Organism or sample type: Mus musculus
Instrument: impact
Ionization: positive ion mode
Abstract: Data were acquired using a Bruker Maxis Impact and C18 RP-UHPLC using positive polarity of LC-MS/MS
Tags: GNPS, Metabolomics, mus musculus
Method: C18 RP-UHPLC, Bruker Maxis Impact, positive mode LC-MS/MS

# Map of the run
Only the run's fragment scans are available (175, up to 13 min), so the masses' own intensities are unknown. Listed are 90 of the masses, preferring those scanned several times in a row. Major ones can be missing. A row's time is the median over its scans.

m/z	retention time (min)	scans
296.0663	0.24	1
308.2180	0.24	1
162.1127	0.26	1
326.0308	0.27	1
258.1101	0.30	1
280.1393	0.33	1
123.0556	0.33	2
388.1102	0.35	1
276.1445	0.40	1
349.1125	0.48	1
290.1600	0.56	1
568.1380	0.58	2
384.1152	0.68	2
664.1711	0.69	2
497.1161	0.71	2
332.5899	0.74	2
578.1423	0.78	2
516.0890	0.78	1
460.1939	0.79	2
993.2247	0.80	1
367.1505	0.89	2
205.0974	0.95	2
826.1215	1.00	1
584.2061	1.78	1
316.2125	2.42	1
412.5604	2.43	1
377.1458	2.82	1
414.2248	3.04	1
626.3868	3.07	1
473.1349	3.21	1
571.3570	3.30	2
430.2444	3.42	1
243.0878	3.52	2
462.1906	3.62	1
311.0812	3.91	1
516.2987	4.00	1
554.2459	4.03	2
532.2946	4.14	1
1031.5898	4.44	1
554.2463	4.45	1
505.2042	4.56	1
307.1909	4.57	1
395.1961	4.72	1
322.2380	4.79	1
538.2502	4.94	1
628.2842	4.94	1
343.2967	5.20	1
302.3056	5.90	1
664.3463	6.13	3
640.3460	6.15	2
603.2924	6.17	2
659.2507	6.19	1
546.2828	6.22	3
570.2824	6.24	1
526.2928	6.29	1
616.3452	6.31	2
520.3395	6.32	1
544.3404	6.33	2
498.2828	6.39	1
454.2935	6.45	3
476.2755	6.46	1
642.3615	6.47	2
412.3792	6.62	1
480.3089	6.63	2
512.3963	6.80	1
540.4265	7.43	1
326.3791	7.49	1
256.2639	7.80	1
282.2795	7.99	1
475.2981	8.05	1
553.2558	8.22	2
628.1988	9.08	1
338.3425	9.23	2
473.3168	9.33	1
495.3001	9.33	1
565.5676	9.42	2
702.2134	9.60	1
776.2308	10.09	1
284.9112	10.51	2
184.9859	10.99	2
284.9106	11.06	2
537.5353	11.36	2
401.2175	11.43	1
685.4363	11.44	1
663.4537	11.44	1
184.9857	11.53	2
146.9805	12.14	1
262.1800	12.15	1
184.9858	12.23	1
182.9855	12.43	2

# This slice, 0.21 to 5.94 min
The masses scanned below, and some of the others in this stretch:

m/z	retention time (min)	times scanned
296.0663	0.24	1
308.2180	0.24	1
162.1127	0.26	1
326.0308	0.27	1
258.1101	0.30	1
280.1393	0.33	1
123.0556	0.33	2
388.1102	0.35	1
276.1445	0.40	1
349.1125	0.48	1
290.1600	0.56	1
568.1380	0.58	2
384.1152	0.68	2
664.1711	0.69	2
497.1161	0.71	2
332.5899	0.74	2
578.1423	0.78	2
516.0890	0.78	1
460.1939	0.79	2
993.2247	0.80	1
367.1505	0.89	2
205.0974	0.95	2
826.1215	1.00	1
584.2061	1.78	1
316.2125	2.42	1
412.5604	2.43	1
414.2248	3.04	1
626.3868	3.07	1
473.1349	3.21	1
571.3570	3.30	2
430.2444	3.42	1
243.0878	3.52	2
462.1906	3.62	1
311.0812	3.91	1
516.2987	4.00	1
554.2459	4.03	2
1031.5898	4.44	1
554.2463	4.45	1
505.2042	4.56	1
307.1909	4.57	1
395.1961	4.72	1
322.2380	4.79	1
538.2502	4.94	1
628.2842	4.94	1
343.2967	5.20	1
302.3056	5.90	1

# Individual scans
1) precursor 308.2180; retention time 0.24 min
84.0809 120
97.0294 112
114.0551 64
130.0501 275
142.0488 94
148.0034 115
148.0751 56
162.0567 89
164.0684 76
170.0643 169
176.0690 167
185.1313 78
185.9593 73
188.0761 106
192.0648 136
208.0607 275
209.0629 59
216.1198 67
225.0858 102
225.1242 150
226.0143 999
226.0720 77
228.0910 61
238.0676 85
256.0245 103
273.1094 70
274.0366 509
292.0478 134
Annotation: Tentative composition C13H30N3O5+. This scan alone may not settle the call. Some main peaks are unassigned, so the spectrum may be mixed.

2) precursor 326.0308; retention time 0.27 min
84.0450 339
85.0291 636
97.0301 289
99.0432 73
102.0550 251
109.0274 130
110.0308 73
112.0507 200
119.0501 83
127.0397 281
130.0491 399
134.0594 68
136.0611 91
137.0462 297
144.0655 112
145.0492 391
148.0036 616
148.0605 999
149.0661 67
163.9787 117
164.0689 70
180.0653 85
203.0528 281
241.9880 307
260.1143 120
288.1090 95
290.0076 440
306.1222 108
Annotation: Precursor loses C6H10O5 to 163.9787. Low-mass fragments fit 144.0655 C6H10NO3+, 137.0462 C5H5N4O+, 112.0507 C4H6N3O+, 102.0550 C4H8NO2+, 85.0291 C4H5O2+, 84.0450 C4H6NO+. Commonly read as 84.0450 (glutamate or glutamine fragment), though other structures fit. No formula scored well. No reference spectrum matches.

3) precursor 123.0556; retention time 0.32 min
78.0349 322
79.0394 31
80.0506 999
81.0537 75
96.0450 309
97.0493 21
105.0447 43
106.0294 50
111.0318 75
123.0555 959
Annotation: [M+H]+ of C6H6N2O, probably Nicotinamide, NC(=O)c1cccnc1. Estimated probability 0.80. Class: Pyridines and derivatives. This scan alone may not settle the call.
Structure candidates for C6H6N2O [M+H]+, most likely first:
80% Nicotinamide, NC(=O)c1cccnc1
20% something else
Peak formulas, by exact mass:
123.0555 C6H7N2O+ (precursor)
106.0294 C6H4NO+
105.0447 C6H5N2+
96.0450 C5H6NO+
80.0506 C5H6N+
78.0349 C5H4N+

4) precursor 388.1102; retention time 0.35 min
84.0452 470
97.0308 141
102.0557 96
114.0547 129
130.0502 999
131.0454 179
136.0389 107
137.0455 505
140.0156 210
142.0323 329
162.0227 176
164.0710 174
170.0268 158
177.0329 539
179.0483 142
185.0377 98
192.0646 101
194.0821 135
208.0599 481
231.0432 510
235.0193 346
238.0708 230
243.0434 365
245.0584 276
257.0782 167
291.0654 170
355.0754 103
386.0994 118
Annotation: Low-mass fragments fit 130.0502 C5H8NO3+, 114.0547 C5H8NO2+, 102.0557 C4H8NO2+. No formula scored well. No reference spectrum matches.

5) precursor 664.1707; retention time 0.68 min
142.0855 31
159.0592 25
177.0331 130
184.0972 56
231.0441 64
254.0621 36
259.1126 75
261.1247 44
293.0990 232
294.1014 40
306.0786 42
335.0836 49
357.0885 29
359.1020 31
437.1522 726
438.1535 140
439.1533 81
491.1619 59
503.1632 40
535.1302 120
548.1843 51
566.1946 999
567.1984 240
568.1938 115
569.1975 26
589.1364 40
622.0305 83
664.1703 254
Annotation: Precursor loses H3PO4 to 566.1946, C5H7NO3 to 535.1302. No formula scored well. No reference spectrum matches.

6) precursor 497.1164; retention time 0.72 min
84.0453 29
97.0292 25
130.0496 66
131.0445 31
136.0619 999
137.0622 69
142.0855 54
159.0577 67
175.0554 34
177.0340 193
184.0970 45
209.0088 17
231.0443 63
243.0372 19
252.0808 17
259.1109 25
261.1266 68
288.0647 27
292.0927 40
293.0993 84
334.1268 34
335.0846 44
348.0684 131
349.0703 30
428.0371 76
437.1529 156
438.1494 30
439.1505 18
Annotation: Low-mass fragments fit 136.0619 C5H6N5+, 130.0496 C5H8NO3+. Commonly read as 136.0619 (protonated adenine), though other structures fit. No formula scored well. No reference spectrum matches.

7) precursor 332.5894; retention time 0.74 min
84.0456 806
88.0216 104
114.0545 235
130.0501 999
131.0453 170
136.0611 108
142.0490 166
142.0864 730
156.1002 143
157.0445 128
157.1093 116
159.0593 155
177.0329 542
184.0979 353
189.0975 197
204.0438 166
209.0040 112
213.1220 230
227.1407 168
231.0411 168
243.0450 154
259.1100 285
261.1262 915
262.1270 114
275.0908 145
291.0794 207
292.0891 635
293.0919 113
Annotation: Low-mass fragments fit 130.0501 C5H8NO3+. No formula scored well. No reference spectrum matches.

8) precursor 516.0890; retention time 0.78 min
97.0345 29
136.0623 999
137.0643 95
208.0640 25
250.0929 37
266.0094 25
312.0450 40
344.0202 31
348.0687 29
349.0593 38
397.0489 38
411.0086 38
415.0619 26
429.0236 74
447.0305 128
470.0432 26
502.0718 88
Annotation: Ion C14H24N5O12P2+, likely [M+H]+ of C14H23N5O12P2; structure open. Estimated probability 0.76.
Structure candidates for C14H23N5O12P2 [M+H]+, most likely first:
50% CC(O)C(O)COP(=O)(O)OP(=O)(O)OCC1OC(n2cnc3c(N)ncnc32)C(O)C1O
50% something else
Peak formulas, by exact mass:
447.0305 C10H17N4O12P2+
136.0623 C5H6N5+

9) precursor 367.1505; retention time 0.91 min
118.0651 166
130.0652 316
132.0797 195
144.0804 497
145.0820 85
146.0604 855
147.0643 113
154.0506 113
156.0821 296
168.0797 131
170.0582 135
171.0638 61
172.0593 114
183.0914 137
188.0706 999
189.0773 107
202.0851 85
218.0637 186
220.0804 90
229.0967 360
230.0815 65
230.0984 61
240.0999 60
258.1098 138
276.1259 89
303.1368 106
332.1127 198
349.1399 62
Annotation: [M+H]+ of C17H22N2O7, probably 1-beta-D-Glucopyranosyl-L-tryptophan, NC(Cc1cn(C2OC(CO)C(O)C(O)C2O)c2ccccc12)C(=O)O. Estimated probability 0.71. Class: Nucleoside and nucleotide analogues.
Structure candidates for C17H22N2O7 [M+H]+, most likely first:
71% 1-beta-D-Glucopyranosyl-L-tryptophan, NC(Cc1cn(C2OC(CO)C(O)C(O)C2O)c2ccccc12)C(=O)O
9% Tryptophan 2-C-mannoside, NC(Cc1c(C2OC(CO)C(O)C(O)C2O)[nH]c2ccccc12)C(=O)O
20% something else
Peak formulas, by exact mass:
349.1399 C17H21N2O6+
332.1127 C17H18NO6+
258.1098 C12H18O6+•
230.0815 C13H12NO3+
229.0967 C13H13N2O2+
188.0706 C11H10NO2+
183.0914 C12H11N2+
170.0582 C8H10O4+•
156.0821 C11H10N+
154.0506 C7H8NO3+
146.0604 C9H8NO+
144.0804 C10H10N+
130.0652 C9H8N+ indolylmethyl (quinolinium)
118.0651 C8H8N+

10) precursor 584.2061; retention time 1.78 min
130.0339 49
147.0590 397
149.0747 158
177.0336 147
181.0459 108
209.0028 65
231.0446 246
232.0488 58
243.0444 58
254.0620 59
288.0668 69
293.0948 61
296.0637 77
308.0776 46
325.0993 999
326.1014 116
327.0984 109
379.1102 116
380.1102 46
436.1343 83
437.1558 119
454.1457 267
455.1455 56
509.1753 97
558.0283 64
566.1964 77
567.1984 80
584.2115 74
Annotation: Tentative composition C21H38N5O10S2+. Estimated probability 0.52.
Peak formulas, by exact mass:
584.2115 C21H38N5O10S2+ (precursor)
566.1964 C21H36N5O9S2+
509.1753 C19H33N4O8S2+
455.1455 C15H27N4O10S+
454.1457 C17H30N2O8S2+•
380.1102 C8H22N5O10S+
325.0993 C9H17N4O9+
293.0948 C5H17N4O10+
254.0620 C6H12N3O8+
209.0028 C8H5N2O3S+
149.0747 C5H13N2OS+
147.0590 C5H11N2OS+

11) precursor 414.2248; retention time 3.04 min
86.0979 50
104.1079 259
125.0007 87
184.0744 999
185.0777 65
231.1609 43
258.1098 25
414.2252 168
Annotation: Tentatively the lipid LPC 9:0;O (C17H36NO8P, [M+H]+). Estimated probability 0.85.
Peak formulas, by exact mass:
414.2252 C17H37NO8P+ (precursor)
184.0744 C5H15NO4P+
125.0007 C2H6O4P+
104.1079 C5H14NO+

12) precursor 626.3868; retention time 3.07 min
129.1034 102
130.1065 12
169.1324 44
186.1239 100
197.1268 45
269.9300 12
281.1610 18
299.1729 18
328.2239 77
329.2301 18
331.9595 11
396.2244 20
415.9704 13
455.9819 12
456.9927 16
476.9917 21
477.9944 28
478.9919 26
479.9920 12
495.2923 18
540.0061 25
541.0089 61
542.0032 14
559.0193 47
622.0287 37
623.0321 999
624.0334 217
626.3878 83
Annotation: Ion C29H52N7O8+, likely [M+H]+ of C29H51N7O8; structure open. Some main peaks are unassigned, so the spectrum may be mixed.

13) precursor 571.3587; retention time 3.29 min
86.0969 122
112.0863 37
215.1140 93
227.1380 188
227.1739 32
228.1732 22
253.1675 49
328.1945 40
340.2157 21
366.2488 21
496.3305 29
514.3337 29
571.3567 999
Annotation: Tentative composition C25H47N8O7+. This scan alone may not settle the call. Estimated probability 0.70.
Peak formulas, by exact mass:
571.3567 C25H47N8O7+ (precursor)
366.2488 C17H36NO7+
328.1945 C9H26N7O6+
253.1675 C14H23NO3+•
227.1739 C8H19N8+
227.1380 C9H17N5O2+•
215.1140 C8H15N4O3+
112.0863 C5H10N3+
86.0969 C5H12N+

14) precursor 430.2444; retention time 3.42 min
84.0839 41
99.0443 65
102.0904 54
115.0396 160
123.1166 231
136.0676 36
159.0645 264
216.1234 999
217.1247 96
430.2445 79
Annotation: [M+H]+ of C21H35NO8, probably COC(=O)CCC(=O)OCCN1C(C)(C)CC(OC(=O)CCC(=O)OC)CC1(C)C. Estimated probability 0.78. Class: Carboxylic acids and derivatives.
Structure candidates for C21H35NO8 [M+H]+, most likely first:
78% COC(=O)CCC(=O)OCCN1C(C)(C)CC(OC(=O)CCC(=O)OC)CC1(C)C
22% something else
Peak formulas, by exact mass:
430.2445 C21H36NO8+ (precursor)
216.1234 C10H18NO4+
123.1166 C9H15+
115.0396 C5H7O3+ from *C(=O)CCC(=O)OC
99.0443 C5H7O2+

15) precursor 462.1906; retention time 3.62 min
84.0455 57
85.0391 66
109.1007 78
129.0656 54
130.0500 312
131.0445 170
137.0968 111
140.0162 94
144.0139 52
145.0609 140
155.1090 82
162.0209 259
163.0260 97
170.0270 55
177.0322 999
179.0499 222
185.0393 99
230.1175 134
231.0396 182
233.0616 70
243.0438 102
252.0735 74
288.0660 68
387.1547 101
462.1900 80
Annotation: Ion C19H32N3O8S+, likely [M+H]+ of C19H31N3O8S; structure open. Estimated probability 0.84. Class: Carboxylic acids and derivatives.
Peak formulas, by exact mass:
462.1900 C19H32N3O8S+ (precursor)
288.0660 C10H14N3O5S+
231.0396 C11H7N2O4+
230.1175 C14H16NO2+
179.0499 C13H7O+
170.0270 C7H8NO2S+
145.0609 C5H9N2O3+
140.0162 C6H6NOS+
137.0968 C9H13O+
131.0445 C4H7N2O3+
130.0500 C5H8NO3+
129.0656 C5H9N2O2+
109.1007 C8H13+
85.0391 C3H5N2O+
84.0455 C4H6NO+

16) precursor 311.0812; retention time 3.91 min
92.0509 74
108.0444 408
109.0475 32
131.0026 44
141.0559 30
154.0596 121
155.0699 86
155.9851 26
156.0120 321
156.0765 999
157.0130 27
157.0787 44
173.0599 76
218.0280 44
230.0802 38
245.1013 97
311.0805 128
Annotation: [M+H]+ of C12H14N4O4S, probably Sulfadimethoxine, COc1cc(NS(=O)(=O)c2ccc(N)cc2)nc(OC)n1. Estimated probability 0.78. Class: Benzene and substituted derivatives.
Structure candidates for C12H14N4O4S [M+H]+, most likely first:
78% Sulfadimethoxine, COc1cc(NS(=O)(=O)c2ccc(N)cc2)nc(OC)n1
9% sulphamoprine, COc1cc(OC)nc(NS(=O)(=O)c2ccc(N)cc2)n1
5% Sulfadoxine, COc1ncnc(NS(=O)(=O)c2ccc(N)cc2)c1OC
8% something else
Peak formulas, by exact mass:
311.0805 C12H15N4O4S+ (precursor)
218.0280 C11H8NO2S+
156.0765 C6H10N3O2+ from *Nc1cc(OC)nc(OC)n1
156.0120 C6H6NO2S+ from *S(=O)(=O)c1ccc(N)cc1
155.0699 C8H11O3+
108.0444 C6H6NO+

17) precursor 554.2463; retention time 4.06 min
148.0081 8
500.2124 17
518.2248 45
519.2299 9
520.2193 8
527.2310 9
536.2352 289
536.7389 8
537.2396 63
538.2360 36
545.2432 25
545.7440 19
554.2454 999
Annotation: Precursor loses H2O to 536.2352, 2 H2O to 518.2248. Ranked ion formulas (unconfirmed): C34H37NO4P+, score 0.09. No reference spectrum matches.

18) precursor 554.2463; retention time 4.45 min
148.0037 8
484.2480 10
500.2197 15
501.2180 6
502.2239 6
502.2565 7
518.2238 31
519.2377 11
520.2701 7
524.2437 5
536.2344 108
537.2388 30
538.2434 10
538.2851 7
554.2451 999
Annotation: Ranked ion formulas (unconfirmed): C23H40NO14+, score 0.21. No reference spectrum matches.

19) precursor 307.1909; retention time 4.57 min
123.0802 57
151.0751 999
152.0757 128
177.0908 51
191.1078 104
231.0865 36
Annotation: [M+H]+ of C18H26O4; a weak lead is 5'-Carboxy-gamma-chromanol, Cc1c(O)cc2c(c1C)OC(C)(CCCC(C)C(=O)O)CC2 or something close to it. Estimated probability 0.51.
Structure candidates for C18H26O4 [M+H]+, most likely first:
45% 5'-Carboxy-gamma-chromanol, Cc1c(O)cc2c(c1C)OC(C)(CCCC(C)C(=O)O)CC2
3% Cc1cc(O)c(C)c2c1OC(C)(CCCC(C)C(=O)O)CC2 (in silico)
52% something else
Peak formulas, by exact mass:
191.1078 C12H15O2+
177.0908 C11H13O2+
151.0751 C9H11O2+
123.0802 C8H11O+

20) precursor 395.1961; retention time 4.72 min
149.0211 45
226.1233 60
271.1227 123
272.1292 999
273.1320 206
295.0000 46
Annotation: Tentative composition C23H27N2O4+. Estimated probability 0.59.
Peak formulas, by exact mass:
272.1292 C16H18NO3+
226.1233 C15H16NO+

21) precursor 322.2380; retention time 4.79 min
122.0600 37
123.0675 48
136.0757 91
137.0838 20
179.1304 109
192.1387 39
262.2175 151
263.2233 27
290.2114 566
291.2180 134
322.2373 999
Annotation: [M+H]+ of C19H31NO3; a weak lead is methyl 12-(5-hydroxy-6-methyl-2-pyridinyl)dodecanoate, COC(=O)CCCCCCCCCCCc1ccc(O)c(C)n1 or something close to it. Estimated probability 0.51.
Structure candidates for C19H31NO3 [M+H]+, most likely first:
27% methyl 12-(5-hydroxy-6-methyl-2-pyridinyl)dodecanoate, COC(=O)CCCCCCCCCCCc1ccc(O)c(C)n1
73% something else
Peak formulas, by exact mass:
322.2373 C19H32NO3+ (precursor)
290.2114 C18H28NO2+
262.2175 C17H28NO+
192.1387 C12H18NO+
179.1304 C11H17NO+•
136.0757 C8H10NO+
122.0600 C7H8NO+

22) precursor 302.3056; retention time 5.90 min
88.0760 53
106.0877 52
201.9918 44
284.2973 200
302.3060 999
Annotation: Ion C18H40NO2+, likely [M+H]+ of C18H39NO2; structure open.

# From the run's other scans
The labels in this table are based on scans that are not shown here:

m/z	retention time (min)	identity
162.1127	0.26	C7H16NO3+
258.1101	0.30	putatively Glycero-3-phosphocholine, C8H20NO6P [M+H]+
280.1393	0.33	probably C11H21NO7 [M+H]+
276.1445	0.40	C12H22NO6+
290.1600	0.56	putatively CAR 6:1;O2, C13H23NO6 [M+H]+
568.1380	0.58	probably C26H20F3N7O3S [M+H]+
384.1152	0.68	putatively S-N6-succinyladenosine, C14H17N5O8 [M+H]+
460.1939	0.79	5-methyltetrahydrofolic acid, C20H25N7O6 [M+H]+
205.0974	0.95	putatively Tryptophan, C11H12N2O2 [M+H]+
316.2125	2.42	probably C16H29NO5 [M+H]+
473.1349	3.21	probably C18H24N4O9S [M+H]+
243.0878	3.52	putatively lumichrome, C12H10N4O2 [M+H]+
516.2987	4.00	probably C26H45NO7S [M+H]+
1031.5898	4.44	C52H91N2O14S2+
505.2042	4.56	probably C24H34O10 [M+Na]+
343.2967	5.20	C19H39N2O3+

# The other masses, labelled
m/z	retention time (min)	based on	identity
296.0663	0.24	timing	probably [M+K]+ of the molecule that gives 258.1101 (putatively Glycero-3-phosphocholine)
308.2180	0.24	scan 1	tentatively C13H30N3O5+ (the spectrum may be mixed)
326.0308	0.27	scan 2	unlabelled
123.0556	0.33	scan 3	likely Nicotinamide, C6H6N2O [M+H]+
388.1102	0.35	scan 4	unlabelled
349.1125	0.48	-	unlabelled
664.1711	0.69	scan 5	unlabelled
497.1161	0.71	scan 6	unlabelled
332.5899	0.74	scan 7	unlabelled
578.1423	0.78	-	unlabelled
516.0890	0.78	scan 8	probably C14H23N5O12P2 [M+H]+
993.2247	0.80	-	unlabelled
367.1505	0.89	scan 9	likely 1-beta-D-Glucopyranosyl-L-tryptophan, C17H22N2O7 [M+H]+
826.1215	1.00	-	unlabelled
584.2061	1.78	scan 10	tentatively C21H38N5O10S2+
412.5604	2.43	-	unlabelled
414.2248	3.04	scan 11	tentatively LPC 9:0;O, C17H36NO8P [M+H]+
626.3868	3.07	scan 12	probably C29H51N7O8 [M+H]+ (the spectrum may be mixed)
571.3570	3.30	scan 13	tentatively C25H47N8O7+
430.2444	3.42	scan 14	likely COC(=O)CCC(=O)OCCN1C(C)(C)CC(OC(=O)CCC(=O)OC)CC1(C)C, C21H35NO8 [M+H]+, usually a lab contaminant
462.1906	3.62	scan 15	probably C19H31N3O8S [M+H]+
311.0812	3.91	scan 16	likely Sulfadimethoxine, C12H14N4O4S [M+H]+, often an added standard
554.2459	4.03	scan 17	unlabelled
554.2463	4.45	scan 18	unlabelled
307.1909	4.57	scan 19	tentatively 5'-Carboxy-gamma-chromanol or an isomer, C18H26O4 [M+H]+
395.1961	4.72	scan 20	tentatively C23H27N2O4+
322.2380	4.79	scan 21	tentatively methyl 12-(5-hydroxy-6-methyl-2-pyridinyl)dodecanoate or an isomer, C19H31NO3 [M+H]+
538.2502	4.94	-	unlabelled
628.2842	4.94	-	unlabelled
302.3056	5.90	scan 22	probably C18H39NO2 [M+H]+

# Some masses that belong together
- At 0.30 min, 2 masses probably come from one molecule, putatively Glycero-3-phosphocholine (C8H20NO6P): 258.1101 [M+H]+ and 296.0663 [M+K]+.